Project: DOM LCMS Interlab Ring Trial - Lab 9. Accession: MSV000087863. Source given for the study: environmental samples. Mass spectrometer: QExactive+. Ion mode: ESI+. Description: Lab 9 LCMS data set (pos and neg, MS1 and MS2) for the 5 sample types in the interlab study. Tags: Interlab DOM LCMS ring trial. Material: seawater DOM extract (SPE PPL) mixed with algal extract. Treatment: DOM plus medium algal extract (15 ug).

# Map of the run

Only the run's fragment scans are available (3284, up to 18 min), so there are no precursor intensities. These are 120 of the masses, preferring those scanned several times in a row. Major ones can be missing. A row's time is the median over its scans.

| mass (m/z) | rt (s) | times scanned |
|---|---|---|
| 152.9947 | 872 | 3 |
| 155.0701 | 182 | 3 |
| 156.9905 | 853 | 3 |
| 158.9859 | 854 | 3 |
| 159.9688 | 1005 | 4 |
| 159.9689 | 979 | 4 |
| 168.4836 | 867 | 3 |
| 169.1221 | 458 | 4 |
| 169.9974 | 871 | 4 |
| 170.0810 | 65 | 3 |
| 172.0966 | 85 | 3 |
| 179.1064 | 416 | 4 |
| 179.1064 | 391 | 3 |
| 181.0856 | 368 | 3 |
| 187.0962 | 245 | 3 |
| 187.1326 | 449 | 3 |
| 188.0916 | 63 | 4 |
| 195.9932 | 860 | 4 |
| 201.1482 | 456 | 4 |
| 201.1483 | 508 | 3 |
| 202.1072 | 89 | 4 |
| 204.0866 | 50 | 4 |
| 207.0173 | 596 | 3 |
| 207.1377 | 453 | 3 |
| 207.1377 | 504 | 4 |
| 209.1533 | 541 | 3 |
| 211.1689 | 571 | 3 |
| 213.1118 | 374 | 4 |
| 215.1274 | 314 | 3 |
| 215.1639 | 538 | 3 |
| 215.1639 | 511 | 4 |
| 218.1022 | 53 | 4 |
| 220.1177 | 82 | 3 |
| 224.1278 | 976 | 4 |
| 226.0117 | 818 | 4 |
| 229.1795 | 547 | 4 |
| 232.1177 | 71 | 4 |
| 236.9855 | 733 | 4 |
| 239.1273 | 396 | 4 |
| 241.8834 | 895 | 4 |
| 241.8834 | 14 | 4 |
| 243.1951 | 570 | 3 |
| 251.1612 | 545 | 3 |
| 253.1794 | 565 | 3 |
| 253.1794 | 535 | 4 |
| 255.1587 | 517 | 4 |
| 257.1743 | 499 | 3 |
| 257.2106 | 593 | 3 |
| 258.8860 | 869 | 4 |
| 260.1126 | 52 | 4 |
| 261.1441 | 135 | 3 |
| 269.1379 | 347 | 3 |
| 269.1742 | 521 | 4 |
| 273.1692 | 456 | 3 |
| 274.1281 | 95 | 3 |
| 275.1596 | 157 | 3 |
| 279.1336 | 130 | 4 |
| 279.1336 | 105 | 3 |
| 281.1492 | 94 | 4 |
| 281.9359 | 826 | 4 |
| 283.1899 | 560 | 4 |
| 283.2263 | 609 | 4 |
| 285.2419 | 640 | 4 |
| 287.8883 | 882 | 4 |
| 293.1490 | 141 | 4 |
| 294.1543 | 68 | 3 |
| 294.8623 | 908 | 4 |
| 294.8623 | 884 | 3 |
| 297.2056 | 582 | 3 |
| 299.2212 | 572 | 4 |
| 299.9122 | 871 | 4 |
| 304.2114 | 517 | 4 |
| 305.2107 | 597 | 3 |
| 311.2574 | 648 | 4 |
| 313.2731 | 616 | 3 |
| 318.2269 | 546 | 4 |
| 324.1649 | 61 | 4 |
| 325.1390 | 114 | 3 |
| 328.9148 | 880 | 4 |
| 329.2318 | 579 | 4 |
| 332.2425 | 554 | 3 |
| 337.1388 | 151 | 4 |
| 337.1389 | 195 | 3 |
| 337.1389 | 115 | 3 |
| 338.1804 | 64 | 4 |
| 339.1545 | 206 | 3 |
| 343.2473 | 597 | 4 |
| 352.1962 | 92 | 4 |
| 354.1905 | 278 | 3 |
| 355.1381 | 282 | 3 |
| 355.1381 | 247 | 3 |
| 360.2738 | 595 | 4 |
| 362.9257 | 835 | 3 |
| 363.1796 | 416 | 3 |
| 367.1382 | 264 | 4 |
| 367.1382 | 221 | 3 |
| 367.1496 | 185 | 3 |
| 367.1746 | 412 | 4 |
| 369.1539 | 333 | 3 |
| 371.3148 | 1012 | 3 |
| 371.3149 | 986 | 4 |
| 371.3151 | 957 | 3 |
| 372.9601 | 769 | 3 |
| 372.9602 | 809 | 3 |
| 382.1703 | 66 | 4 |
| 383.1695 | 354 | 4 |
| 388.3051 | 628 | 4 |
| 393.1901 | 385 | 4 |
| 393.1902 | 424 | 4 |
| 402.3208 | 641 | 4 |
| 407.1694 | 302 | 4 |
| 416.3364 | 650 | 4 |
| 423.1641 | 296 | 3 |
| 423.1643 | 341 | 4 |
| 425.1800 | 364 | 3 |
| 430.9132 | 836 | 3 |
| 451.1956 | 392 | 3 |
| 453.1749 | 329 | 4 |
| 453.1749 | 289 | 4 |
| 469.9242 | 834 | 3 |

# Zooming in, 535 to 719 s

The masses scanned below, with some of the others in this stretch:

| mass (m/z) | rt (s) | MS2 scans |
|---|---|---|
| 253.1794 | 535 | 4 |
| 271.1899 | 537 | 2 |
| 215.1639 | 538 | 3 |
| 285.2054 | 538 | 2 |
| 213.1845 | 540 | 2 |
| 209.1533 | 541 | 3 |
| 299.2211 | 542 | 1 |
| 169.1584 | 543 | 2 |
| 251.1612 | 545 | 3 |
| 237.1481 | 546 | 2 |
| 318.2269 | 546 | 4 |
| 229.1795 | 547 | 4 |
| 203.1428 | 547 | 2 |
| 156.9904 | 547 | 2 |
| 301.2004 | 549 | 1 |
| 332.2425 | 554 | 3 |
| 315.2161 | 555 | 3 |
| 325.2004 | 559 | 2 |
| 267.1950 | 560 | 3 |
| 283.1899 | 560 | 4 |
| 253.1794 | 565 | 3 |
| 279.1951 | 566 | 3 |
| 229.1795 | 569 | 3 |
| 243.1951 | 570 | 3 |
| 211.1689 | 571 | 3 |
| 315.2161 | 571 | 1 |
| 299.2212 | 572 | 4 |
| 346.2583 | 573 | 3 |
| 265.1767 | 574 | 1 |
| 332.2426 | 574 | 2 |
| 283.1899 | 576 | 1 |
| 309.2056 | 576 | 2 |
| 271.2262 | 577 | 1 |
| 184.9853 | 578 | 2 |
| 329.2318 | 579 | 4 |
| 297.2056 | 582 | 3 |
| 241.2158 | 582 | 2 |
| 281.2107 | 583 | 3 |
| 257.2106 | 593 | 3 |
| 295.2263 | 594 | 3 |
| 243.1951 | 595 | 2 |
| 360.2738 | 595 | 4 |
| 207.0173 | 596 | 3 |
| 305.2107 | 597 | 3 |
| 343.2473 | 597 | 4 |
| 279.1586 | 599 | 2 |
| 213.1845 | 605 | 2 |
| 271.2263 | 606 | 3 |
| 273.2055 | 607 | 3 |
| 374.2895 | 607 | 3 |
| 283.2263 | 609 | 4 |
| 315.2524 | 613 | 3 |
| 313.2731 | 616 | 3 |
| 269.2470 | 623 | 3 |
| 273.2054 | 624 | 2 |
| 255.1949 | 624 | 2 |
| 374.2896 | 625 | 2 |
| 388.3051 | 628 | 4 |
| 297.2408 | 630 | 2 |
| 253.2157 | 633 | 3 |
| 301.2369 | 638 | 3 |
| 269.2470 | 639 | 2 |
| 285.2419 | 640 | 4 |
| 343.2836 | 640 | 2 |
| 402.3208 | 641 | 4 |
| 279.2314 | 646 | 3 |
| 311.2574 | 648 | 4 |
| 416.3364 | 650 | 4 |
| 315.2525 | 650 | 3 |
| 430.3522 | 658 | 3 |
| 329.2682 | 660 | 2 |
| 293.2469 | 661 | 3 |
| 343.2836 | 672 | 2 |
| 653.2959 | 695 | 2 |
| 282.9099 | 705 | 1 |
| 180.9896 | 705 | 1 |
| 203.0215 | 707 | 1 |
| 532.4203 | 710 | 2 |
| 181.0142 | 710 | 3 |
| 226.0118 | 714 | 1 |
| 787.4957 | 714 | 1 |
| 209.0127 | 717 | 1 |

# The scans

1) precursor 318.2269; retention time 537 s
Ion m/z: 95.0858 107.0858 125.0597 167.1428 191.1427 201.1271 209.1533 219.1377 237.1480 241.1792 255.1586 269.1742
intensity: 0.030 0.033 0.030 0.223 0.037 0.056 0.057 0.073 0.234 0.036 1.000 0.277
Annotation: Likely formula C16H28O5 ([M+NH4]+, ion C16H32NO5+).

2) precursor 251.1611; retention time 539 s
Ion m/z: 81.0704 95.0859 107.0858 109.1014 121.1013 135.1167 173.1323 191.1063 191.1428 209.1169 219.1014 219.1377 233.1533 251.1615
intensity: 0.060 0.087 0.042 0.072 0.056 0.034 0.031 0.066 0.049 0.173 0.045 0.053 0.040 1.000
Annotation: Likely formula C13H24O3 ([M+Na]+, ion C13H24NaO3+). Another ion of the same compound would help confirm this.
Annotated peaks:
81.0704 C6H9+ (C7H15NaO3 lost)
95.0859 C7H11+ (C6H13NaO3 lost)
107.0858 C8H11+
109.1014 C8H13+ (C5H11NaO3 lost)
121.1013 C9H13+
135.1167 C10H15+
173.1323 C13H17+
191.1428 C13H19O+
251.1615 C13H24NaO3+ (precursor)

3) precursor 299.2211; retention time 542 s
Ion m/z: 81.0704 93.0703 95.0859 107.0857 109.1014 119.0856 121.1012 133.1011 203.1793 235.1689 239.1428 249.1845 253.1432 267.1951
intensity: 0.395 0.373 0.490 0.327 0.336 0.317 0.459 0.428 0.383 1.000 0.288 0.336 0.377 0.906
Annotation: A weak lead: FA 16:2;O2 methyl ester, C17H30O4, [M+H]+.
Annotated peaks:
81.0704 C6H9+
93.0703 C7H9+
95.0859 C7H11+
107.0857 C8H11+ (C9H20O4 lost)
109.1014 C8H13+ (C9H18O4 lost)
119.0856 C9H11+
121.1012 C9H13+ (C8H18O4 lost)
133.1011 C10H13+
203.1793 C15H23+
235.1689 C15H23O2+
249.1845 C16H25O2+
267.1951 C16H27O3+ (CH4O lost)

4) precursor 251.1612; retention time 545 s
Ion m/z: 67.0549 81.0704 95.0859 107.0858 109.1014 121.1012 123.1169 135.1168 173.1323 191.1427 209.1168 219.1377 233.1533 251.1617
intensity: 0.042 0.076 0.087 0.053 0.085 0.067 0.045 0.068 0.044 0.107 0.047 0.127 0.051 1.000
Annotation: Ion formula probably C13H24NaO3+.
Annotated peaks:
67.0549 C5H7+ (C8H17NaO3 lost)
81.0704 C6H9+ (C7H15NaO3 lost)
95.0859 C7H11+ (C6H13NaO3 lost)
107.0858 C8H11+
109.1014 C8H13+ (C5H11NaO3 lost)
121.1012 C9H13+
123.1169 C9H15+ (C4H9NaO3 lost)
135.1168 C10H15+
173.1323 C13H17+
191.1427 C13H19O+
251.1617 C13H24NaO3+ (precursor)

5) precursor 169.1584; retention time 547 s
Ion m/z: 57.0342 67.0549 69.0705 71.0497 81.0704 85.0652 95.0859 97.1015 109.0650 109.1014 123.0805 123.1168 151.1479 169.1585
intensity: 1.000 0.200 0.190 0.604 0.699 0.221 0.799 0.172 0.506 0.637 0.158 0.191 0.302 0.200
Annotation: Likely formula C11H20O ([M+H]+, ion C11H21O+).
Annotated peaks:
57.0342 C3H5O+ (C8H16 lost)
67.0549 C5H7+ (C6H14O lost)
69.0705 C5H9+ (C6H12O lost)
71.0497 C4H7O+ (C7H14 lost)
81.0704 C6H9+ (C5H12O lost)
85.0652 C5H9O+ (C6H12 lost)
95.0859 C7H11+ (C4H10O lost)
97.1015 C7H13+ (C4H8O lost)
109.1014 C8H13+ (C3H8O lost)
123.1168 C9H15+ (C2H6O lost)
151.1479 C11H19+ (H2O lost)
169.1585 C11H21O+ (precursor)
Structure candidates for C11H20O [M+H]+, most likely first:
4,8-Dimethylnona-3,7-dien-2-ol, CC(C)=CCCC(C)=CC(C)O: 9%
5,7-dimethylnon-5-en-2-one, CCC(C)C=C(C)CCC(C)=O: 7%
6,8-dimethylnon-5-en-2-one, CC(=O)CCC=C(C)CC(C)C: 6%
5-methyldec-5-en-2-one, CCCCC=C(C)CCC(C)=O: 6%
not listed: 72%

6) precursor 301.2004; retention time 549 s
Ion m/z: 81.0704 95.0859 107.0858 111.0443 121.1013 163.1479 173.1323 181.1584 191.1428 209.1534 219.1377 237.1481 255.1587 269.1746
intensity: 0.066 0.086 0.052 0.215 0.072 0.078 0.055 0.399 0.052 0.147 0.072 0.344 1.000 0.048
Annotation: This mass peaks at the same time as that of scan 1, and the two masses fit one molecule, C16H28O5, as [M+NH4]+ there and [M+H]+ here. The ion is then C16H29O5+.
Annotated peaks:
81.0704 C6H9+
95.0859 C7H11+
107.0858 C8H11+ (C8H18O5 lost)
111.0443 C6H7O2+ (C10H22O3 lost)
121.1013 C9H13+ (C7H16O5 lost)
163.1479 C12H19+ (C4H10O5 lost)
173.1323 C13H17+
181.1584 C12H21O+ (C4H8O4 lost)
191.1428 C13H19O+
209.1534 C13H21O2+ (C3H8O3 lost)
219.1377 C14H19O2+
237.1481 C14H21O3+
255.1587 C14H23O4+ (C2H6O lost)
269.1746 C15H25O4+ (CH4O lost)

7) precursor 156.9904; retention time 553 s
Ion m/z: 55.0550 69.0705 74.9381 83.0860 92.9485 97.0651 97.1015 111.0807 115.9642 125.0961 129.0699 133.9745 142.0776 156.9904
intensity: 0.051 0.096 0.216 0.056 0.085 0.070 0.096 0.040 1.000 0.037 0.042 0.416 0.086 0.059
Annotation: Likely inorganic or metal-containing ion.

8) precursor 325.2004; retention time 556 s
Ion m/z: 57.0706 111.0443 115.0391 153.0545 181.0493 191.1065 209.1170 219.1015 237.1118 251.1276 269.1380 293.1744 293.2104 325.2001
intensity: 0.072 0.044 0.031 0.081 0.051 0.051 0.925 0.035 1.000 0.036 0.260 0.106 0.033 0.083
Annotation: Likely formula C18H28O5 ([M+H]+, ion C18H29O5+).
Annotated peaks:
57.0706 C4H9+
111.0443 C6H7O2+
153.0545 C8H9O3+ (C10H20O2 lost)
181.0493 C9H9O4+ (C9H20O lost)
191.1065 C12H15O2+ (C6H14O3 lost)
209.1170 C12H17O3+ (C6H12O2 lost)
237.1118 C13H17O4+ (C5H12O lost)
269.1380 C14H21O5+ (C4H8 lost)
293.1744 C17H25O4+ (CH4O lost)
325.2001 C18H29O5+ (precursor)

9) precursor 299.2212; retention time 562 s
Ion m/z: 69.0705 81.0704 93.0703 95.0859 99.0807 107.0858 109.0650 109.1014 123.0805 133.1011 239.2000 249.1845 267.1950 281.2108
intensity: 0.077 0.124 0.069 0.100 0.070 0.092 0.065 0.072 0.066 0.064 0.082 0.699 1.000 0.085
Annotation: Likely formula C17H30O4 ([M+H]+, ion C17H31O4+).

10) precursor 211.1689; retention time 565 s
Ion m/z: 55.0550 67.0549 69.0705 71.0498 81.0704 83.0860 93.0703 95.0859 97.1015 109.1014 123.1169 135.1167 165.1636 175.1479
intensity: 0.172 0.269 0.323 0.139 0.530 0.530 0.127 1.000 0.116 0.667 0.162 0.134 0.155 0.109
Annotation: Probably FA 13:1;O, C13H24O3, as [M+H-H2O]+.
Annotated peaks:
55.0550 C4H7+ (C9H16O2 lost)
67.0549 C5H7+ (C8H16O2 lost)
69.0705 C5H9+ (C8H14O2 lost)
71.0498 C4H7O+ (C9H16O lost)
81.0704 C6H9+ (C7H14O2 lost)
83.0860 C6H11+ (C7H12O2 lost)
93.0703 C7H9+ (C6H14O2 lost)
95.0859 C7H11+ (C6H12O2 lost)
97.1015 C7H13+ (C6H10O2 lost)
109.1014 C8H13+ (C5H10O2 lost)
123.1169 C9H15+ (C4H8O2 lost)
135.1167 C10H15+ (C3H8O2 lost)
165.1636 C12H21+ (CH2O2 lost)
175.1479 C13H19+ (2 H2O lost)

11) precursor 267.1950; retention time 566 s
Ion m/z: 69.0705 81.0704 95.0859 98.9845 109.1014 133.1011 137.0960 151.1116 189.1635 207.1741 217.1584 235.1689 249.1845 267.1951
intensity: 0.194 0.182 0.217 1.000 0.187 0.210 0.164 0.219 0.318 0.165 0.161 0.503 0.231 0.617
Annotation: Composition C16H27O3+; not identified further.
Annotated peaks:
69.0705 C5H9+ (C11H18O3 lost)
81.0704 C6H9+ (C10H18O3 lost)
95.0859 C7H11+ (C9H16O3 lost)
109.1014 C8H13+ (C8H14O3 lost)
133.1011 C10H13+ (C6H14O3 lost)
137.0960 C9H13O+ (C7H14O2 lost)
151.1116 C10H15O+ (C6H12O2 lost)
189.1635 C14H21+ (C2H6O3 lost)
207.1741 C14H23O+ (C2H4O2 lost)
217.1584 C15H21O+
235.1689 C15H23O2+ (CH4O lost)
249.1845 C16H25O2+ (H2O lost)
267.1951 C16H27O3+ (precursor)

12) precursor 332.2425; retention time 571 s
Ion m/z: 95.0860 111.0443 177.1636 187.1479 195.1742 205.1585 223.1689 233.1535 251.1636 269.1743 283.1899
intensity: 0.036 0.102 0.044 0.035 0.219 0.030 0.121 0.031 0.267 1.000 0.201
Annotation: Likely formula C17H30O5 ([M+NH4]+, ion C17H34NO5+).

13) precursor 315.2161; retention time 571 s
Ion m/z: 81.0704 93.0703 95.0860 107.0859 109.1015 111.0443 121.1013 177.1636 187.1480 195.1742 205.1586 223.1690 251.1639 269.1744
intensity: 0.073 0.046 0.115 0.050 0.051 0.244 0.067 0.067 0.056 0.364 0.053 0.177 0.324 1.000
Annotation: Appears at about the same time as scan 12, and together they fit one molecule, C17H30O5, as [M+NH4]+ there and [M+H]+ here. The ion is then C17H31O5+.
Annotated peaks:
81.0704 C6H9+
93.0703 C7H9+
95.0860 C7H11+
107.0859 C8H11+
109.1015 C8H13+
111.0443 C6H7O2+
121.1013 C9H13+ (C8H18O5 lost)
177.1636 C13H21+ (C4H10O5 lost)
187.1480 C14H19+
195.1742 C13H23O+ (C4H8O4 lost)
205.1586 C14H21O+
223.1690 C14H23O2+ (C3H8O3 lost)
251.1639 C15H23O3+
269.1744 C15H25O4+ (C2H6O lost)

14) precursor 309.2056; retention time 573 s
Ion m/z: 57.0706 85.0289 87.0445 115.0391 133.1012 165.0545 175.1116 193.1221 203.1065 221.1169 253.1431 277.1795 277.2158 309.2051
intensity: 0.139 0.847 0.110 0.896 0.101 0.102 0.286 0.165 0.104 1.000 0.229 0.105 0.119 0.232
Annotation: Likely formula C18H28O4 ([M+H]+, ion C18H29O4+).
Annotated peaks:
57.0706 C4H9+
85.0289 C4H5O2+
87.0445 C4H7O2+
115.0391 C5H7O3+ (C13H22O lost)
133.1012 C10H13+ (C8H16O4 lost)
165.0545 C9H9O3+ (C9H20O lost)
175.1116 C12H15O+ (C6H14O3 lost)
193.1221 C12H17O2+ (C6H12O2 lost)
221.1169 C13H17O3+ (C5H12O lost)
253.1431 C14H21O4+ (C4H8 lost)
277.1795 C17H25O3+ (CH4O lost)
309.2051 C18H29O4+ (precursor)

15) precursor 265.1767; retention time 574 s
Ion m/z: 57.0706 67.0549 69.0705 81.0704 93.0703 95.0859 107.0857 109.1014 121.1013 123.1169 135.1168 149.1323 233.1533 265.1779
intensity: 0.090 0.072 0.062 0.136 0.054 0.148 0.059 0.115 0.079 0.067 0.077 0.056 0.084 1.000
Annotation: Ion formula probably C14H26NaO3+. This scan alone may not settle the call.
Annotated peaks:
57.0706 C4H9+
67.0549 C5H7+ (C9H19NaO3 lost)
69.0705 C5H9+ (C9H17NaO3 lost)
81.0704 C6H9+ (C8H17NaO3 lost)
93.0703 C7H9+
95.0859 C7H11+ (C7H15NaO3 lost)
107.0857 C8H11+
109.1014 C8H13+ (C6H13NaO3 lost)
121.1013 C9H13+
123.1169 C9H15+ (C5H11NaO3 lost)
135.1168 C10H15+
149.1323 C11H17+
265.1779 C14H26NaO3+ (precursor)

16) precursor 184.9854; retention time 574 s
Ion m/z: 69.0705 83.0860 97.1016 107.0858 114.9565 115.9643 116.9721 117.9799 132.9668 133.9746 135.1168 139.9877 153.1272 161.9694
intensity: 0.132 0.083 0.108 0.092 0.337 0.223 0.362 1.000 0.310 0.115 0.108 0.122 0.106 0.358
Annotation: Likely inorganic or metal-containing ion.

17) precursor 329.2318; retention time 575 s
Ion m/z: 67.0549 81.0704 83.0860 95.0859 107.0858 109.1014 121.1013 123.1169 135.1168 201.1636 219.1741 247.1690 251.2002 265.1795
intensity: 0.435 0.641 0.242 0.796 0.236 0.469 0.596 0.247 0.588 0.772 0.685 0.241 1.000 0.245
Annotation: Likely formula C18H32O5 ([M+H]+, ion C18H33O5+).
Annotated peaks:
67.0549 C5H7+
81.0704 C6H9+
83.0860 C6H11+
95.0859 C7H11+
107.0858 C8H11+
109.1014 C8H13+
121.1013 C9H13+
123.1169 C9H15+
135.1168 C10H15+ (C8H18O5 lost)
201.1636 C15H21+
219.1741 C15H23O+
247.1690 C16H23O2+
251.2002 C16H27O2+ (C2H6O3 lost)
265.1795 C16H25O3+

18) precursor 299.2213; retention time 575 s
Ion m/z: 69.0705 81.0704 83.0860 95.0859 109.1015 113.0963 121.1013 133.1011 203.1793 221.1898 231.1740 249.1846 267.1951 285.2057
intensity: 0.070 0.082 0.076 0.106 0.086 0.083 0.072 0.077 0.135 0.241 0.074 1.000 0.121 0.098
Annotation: A weak lead: FA 16:2;O2 methyl ester, C17H30O4, [M+H]+.
Annotated peaks:
69.0705 C5H9+
81.0704 C6H9+
83.0860 C6H11+
95.0859 C7H11+
109.1015 C8H13+ (C9H18O4 lost)
113.0963 C7H13O+ (C10H18O3 lost)
121.1013 C9H13+ (C8H18O4 lost)
133.1011 C10H13+
203.1793 C15H23+
221.1898 C15H25O+ (C2H6O3 lost)
231.1740 C16H23O+
249.1846 C16H25O2+
267.1951 C16H27O3+ (CH4O lost)
285.2057 C16H29O4+ (CH2 lost)

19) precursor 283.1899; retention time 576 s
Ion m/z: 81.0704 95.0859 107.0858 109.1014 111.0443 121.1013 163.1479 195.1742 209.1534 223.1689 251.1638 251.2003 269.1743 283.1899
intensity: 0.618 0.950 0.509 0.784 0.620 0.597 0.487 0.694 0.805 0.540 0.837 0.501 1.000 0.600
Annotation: Composition C16H27O4+; not identified further.
Annotated peaks:
81.0704 C6H9+
95.0859 C7H11+ (C9H16O4 lost)
107.0858 C8H11+ (C8H16O4 lost)
109.1014 C8H13+ (C8H14O4 lost)
111.0443 C6H7O2+ (C10H20O2 lost)
121.1013 C9H13+ (C7H14O4 lost)
163.1479 C12H19+ (C4H8O4 lost)
195.1742 C13H23O+ (C3H4O3 lost)
209.1534 C13H21O2+ (C3H6O2 lost)
223.1689 C14H23O2+ (C2H4O2 lost)
251.1638 C15H23O3+ (CH4O lost)
283.1899 C16H27O4+ (precursor)

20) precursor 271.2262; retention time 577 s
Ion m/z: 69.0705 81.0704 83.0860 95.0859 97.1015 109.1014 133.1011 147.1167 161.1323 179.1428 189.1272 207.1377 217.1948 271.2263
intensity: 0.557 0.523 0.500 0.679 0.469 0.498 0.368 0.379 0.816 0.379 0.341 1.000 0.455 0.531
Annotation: Likely formula C16H30O3 ([M+H]+, ion C16H31O3+). Class: Fatty Acyls. This scan alone may not settle the call.
Annotated peaks:
69.0705 C5H9+
81.0704 C6H9+ (C10H22O3 lost)
83.0860 C6H11+ (C10H20O3 lost)
95.0859 C7H11+ (C9H20O3 lost)
97.1015 C7H13+ (C9H18O3 lost)
109.1014 C8H13+ (C8H18O3 lost)
133.1011 C10H13+
147.1167 C11H15+
217.1948 C16H25+ (3 H2O lost)
271.2263 C16H31O3+ (precursor)
Structure candidates for C16H30O3 [M+H]+, most likely first:
5-Oxohexadecanoic acid, CCCCCCCCCCCC(=O)CCCC(=O)O: 34%
not listed: 66%

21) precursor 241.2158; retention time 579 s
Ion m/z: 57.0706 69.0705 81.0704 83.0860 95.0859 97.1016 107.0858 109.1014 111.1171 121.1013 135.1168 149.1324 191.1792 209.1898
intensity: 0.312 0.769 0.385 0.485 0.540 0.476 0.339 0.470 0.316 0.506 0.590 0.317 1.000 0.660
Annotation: Likely formula C15H28O2 ([M+H]+, ion C15H29O2+). Class: Fatty Acyls.
Annotated peaks:
57.0706 C4H9+ (C11H20O2 lost)
69.0705 C5H9+ (C10H20O2 lost)
81.0704 C6H9+ (C9H20O2 lost)
83.0860 C6H11+ (C9H18O2 lost)
95.0859 C7H11+ (C8H18O2 lost)
97.1016 C7H13+ (C8H16O2 lost)
107.0858 C8H11+
109.1014 C8H13+ (C7H16O2 lost)
111.1171 C8H15+ (C7H14O2 lost)
121.1013 C9H13+
191.1792 C14H23+
209.1898 C14H25O+ (CH4O lost)

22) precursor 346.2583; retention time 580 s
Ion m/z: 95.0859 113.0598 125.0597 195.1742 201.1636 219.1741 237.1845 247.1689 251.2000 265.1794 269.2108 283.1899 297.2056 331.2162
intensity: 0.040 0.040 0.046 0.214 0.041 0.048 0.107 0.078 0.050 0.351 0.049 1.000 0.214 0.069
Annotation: Likely formula C18H32O5 ([M+NH4]+, ion C18H36NO5+).

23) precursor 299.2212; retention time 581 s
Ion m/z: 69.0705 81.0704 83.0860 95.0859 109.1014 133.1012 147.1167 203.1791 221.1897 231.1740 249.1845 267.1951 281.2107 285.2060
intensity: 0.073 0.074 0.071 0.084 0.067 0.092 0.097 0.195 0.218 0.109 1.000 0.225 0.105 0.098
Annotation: A weak lead: FA 16:2;O2 methyl ester, C17H30O4, [M+H]+.
Annotated peaks:
69.0705 C5H9+
81.0704 C6H9+
83.0860 C6H11+
95.0859 C7H11+
109.1014 C8H13+ (C9H18O4 lost)
133.1012 C10H13+
147.1167 C11H15+
203.1791 C15H23+
221.1897 C15H25O+ (C2H6O3 lost)
231.1740 C16H23O+
249.1845 C16H25O2+
267.1951 C16H27O3+ (CH4O lost)
285.2060 C16H29O4+ (CH2 lost)

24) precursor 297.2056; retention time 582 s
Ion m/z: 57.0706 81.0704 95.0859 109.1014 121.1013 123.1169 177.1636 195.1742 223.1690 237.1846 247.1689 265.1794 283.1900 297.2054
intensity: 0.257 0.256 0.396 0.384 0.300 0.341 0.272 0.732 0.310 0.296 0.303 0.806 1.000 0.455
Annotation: Ion formula probably C17H29O4+.
Annotated peaks:
57.0706 C4H9+
81.0704 C6H9+
95.0859 C7H11+
109.1014 C8H13+ (C9H16O4 lost)
121.1013 C9H13+ (C8H16O4 lost)
123.1169 C9H15+ (C8H14O4 lost)
177.1636 C13H21+ (C4H8O4 lost)
195.1742 C13H23O+ (C4H6O3 lost)
223.1690 C14H23O2+ (C3H6O2 lost)
237.1846 C15H25O2+ (C2H4O2 lost)
247.1689 C16H23O2+
265.1794 C16H25O3+ (CH4O lost)
283.1900 C16H27O4+ (CH2 lost)
297.2054 C17H29O4+ (precursor)

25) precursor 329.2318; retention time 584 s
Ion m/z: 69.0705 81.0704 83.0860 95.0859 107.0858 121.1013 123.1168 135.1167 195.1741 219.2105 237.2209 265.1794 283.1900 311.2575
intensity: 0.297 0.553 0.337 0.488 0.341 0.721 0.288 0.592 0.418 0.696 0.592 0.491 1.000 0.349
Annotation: Composition C18H33O5+; not identified further.
Annotated peaks:
69.0705 C5H9+
81.0704 C6H9+
83.0860 C6H11+
95.0859 C7H11+
107.0858 C8H11+
121.1013 C9H13+
123.1168 C9H15+
135.1167 C10H15+ (C8H18O5 lost)
195.1741 C13H23O+ (C5H10O4 lost)
219.2105 C16H27+ (C2H6O5 lost)
237.2209 C16H29O+ (C2H4O4 lost)

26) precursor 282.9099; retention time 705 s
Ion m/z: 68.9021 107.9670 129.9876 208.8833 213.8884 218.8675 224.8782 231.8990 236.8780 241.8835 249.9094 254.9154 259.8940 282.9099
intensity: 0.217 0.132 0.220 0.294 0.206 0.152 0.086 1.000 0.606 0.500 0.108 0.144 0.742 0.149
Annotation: Likely inorganic or metal-containing ion.

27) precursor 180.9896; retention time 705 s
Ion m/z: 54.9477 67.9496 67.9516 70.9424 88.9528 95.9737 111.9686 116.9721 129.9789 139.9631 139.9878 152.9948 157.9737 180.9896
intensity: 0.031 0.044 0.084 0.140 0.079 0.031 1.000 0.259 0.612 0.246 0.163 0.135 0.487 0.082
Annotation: Likely inorganic or metal-containing ion.

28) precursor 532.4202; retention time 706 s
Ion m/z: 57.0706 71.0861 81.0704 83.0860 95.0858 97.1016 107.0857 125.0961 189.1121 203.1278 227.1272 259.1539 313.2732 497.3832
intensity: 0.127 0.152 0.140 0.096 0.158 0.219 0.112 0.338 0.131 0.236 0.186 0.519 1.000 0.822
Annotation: Composition C29H58NO7+; not identified further. Class: Glycerolipids.
Annotated peaks:
57.0706 C4H9+
71.0861 C5H11+
81.0704 C6H9+
83.0860 C6H11+
95.0858 C7H11+
97.1016 C7H13+
107.0857 C8H11+
125.0961 C8H13O+
189.1121 C9H17O4+
203.1278 C10H19O4+
259.1539 C13H23O5+
497.3832 C29H53O6+ (H2O + NH3 lost)

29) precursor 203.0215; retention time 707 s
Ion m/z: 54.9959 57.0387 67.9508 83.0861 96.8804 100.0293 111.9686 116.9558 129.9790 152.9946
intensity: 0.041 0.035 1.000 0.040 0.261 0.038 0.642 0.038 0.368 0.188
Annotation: Likely inorganic or metal-containing ion.

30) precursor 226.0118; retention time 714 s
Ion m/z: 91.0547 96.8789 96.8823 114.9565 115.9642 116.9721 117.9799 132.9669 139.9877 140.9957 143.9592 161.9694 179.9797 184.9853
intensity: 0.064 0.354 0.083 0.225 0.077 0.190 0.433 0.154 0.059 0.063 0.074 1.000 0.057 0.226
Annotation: Likely inorganic or metal-containing ion.

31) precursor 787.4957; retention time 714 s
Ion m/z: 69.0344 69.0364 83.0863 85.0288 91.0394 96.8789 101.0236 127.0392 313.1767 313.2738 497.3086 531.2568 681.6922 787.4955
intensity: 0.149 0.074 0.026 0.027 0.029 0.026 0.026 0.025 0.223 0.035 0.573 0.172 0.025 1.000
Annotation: Likely formula C43H72O11 ([M+Na]+, ion C43H72NaO11+).
Annotated peaks:
69.0344 C4H5O+
83.0863 C6H11+
85.0288 C4H5O2+
91.0394 C3H7O3+
101.0236 C4H5O3+
127.0392 C6H7O3+
313.2738 C19H37O3+
497.3086 C25H46NaO8+
531.2568 C27H40NaO9+
787.4955 C43H72NaO11+ (precursor)

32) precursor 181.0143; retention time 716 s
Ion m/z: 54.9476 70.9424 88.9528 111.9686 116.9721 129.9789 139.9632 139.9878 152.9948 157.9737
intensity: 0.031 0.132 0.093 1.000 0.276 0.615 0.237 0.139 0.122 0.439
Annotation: Likely inorganic or metal-containing ion.

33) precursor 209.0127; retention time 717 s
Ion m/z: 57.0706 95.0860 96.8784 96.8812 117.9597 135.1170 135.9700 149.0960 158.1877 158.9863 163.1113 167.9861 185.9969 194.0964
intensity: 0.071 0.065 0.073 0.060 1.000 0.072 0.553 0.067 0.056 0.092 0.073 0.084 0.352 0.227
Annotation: Likely inorganic or metal-containing ion.

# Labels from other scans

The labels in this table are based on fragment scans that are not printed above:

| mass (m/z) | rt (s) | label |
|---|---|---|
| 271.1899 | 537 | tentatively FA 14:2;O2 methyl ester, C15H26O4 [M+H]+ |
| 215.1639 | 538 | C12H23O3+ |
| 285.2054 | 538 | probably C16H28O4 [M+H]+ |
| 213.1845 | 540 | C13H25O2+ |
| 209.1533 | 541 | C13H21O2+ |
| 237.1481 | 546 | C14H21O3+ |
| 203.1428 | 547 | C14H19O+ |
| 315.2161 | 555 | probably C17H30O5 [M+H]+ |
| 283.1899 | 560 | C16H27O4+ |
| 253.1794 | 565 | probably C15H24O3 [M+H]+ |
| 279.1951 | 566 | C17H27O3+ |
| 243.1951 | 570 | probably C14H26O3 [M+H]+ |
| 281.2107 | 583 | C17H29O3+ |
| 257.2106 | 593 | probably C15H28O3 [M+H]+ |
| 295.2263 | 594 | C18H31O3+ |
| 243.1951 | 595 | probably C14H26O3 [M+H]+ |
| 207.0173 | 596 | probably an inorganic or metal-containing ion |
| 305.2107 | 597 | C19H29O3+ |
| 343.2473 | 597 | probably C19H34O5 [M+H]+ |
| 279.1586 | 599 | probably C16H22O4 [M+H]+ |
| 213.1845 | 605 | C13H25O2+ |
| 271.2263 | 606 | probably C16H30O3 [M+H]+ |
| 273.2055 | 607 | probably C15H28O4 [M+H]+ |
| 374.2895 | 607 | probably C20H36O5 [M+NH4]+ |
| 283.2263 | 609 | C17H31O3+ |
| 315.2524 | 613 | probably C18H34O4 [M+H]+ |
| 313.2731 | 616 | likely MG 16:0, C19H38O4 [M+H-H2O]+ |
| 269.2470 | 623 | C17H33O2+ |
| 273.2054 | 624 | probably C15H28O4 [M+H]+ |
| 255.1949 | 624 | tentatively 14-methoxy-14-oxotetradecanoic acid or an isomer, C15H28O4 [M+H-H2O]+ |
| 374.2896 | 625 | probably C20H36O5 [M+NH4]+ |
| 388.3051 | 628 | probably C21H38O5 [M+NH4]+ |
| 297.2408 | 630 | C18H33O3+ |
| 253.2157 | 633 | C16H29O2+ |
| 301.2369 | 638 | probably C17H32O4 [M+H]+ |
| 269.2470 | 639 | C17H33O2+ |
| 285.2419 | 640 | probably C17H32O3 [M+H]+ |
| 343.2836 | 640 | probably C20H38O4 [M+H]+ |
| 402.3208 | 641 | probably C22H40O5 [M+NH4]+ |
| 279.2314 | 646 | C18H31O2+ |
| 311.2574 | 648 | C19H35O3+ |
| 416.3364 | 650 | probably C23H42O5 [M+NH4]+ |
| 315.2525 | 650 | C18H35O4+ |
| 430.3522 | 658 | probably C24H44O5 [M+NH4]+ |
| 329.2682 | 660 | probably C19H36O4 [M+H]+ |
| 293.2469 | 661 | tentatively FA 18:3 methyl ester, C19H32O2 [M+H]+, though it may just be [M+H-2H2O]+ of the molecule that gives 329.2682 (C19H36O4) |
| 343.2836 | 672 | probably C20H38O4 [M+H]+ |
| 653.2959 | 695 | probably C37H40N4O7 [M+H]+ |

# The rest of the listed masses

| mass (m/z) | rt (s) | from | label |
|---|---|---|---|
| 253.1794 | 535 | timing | probably [M+H-H2O]+ of the molecule that gives 271.1899 (tentatively FA 14:2;O2 methyl ester) |
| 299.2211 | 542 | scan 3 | tentatively FA 16:2;O2 methyl ester, C17H30O4 [M+H]+ |
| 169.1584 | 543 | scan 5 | probably C11H20O [M+H]+ |
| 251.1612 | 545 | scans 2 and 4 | probably C13H24O3 [M+Na]+ |
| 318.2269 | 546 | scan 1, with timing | probably [M+NH4]+ of the molecule that gives 301.2004 (C16H28O5) |
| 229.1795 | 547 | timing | probably [M+H]+ of the molecule that gives 251.1612 (C13H24O3) |
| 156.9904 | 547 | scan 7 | probably an inorganic or metal-containing ion |
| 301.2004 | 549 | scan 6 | probably C16H28O5 [M+H]+ |
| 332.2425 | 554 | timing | probably [M+NH4]+ of the molecule that gives 315.2161 (C17H30O5) |
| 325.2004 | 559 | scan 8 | probably C18H28O5 [M+H]+ |
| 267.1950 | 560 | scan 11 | C16H27O3+ |
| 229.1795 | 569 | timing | probably [M+H]+ of the molecule that gives 211.1689 (likely FA 13:1;O) |
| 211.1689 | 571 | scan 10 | likely FA 13:1;O, C13H24O3 [M+H-H2O]+ |
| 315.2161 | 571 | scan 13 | probably C17H30O5 [M+H]+ |
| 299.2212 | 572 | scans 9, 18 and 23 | tentatively FA 16:2;O2 methyl ester, C17H30O4 [M+H]+ |
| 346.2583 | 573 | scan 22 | probably C18H32O5 [M+NH4]+ |
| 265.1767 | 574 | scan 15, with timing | probably [M+Na]+ of the molecule that gives 243.1951 (C14H26O3) |
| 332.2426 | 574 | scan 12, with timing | probably [M+NH4]+ of the molecule that gives 315.2161 (C17H30O5) |
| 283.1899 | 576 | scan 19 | C16H27O4+ |
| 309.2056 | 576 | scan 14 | probably C18H28O4 [M+H]+ |
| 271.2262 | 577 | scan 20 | probably C16H30O3 [M+H]+ |
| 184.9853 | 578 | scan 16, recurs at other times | probably an inorganic or metal-containing ion (perhaps background, or a peak's tail) |
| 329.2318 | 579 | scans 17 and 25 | probably C18H32O5 [M+H]+ |
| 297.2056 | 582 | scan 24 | tentatively C17H29O4+ |
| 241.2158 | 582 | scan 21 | probably C15H28O2 [M+H]+ |
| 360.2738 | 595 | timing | probably [M+NH4]+ of the molecule that gives 343.2473 (C19H34O5) |
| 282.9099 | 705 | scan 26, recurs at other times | probably an inorganic or metal-containing ion (perhaps background, or a peak's tail) |
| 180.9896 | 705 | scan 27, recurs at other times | probably an inorganic or metal-containing ion (perhaps background, or a peak's tail) |
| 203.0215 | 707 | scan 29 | probably an inorganic or metal-containing ion |
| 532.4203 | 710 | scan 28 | C29H58NO7+ |
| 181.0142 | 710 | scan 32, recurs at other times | probably an inorganic or metal-containing ion (perhaps background, or a peak's tail) |
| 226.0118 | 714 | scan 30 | probably an inorganic or metal-containing ion |
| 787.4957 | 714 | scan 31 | probably C43H72O11 [M+Na]+ |
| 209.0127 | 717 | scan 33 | probably an inorganic or metal-containing ion |

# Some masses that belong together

- At 537 s, 2 masses probably come from one molecule, tentatively FA 14:2;O2 methyl ester (C15H26O4): 271.1899 [M+H]+ and 253.1794 [M+H-H2O]+.
- At 545 s, 2 masses probably come from one molecule, C13H24O3: 251.1612 [M+Na]+ and 229.1795 [M+H]+.
- At 549 s, 2 masses probably come from one molecule, C16H28O5: 301.2004 [M+H]+ and 318.2269 [M+NH4]+.
- At 555 s, 2 masses probably come from one molecule, C17H30O5: 315.2161 [M+H]+ and 332.2425 [M+NH4]+.
- At 570 s, 2 masses probably come from one molecule, C14H26O3: 243.1951 [M+H]+ and 265.1767 [M+Na]+.
- At 571 s, 2 masses probably come from one molecule, likely FA 13:1;O (C13H24O3): 211.1689 [M+H-H2O]+ and 229.1795 [M+H]+.
- At 571 s, 2 masses probably come from one molecule, C17H30O5: 315.2161 [M+H]+ and 332.2426 [M+NH4]+.
- At 597 s, 2 masses probably come from one molecule, C19H34O5: 343.2473 [M+H]+ and 360.2738 [M+NH4]+.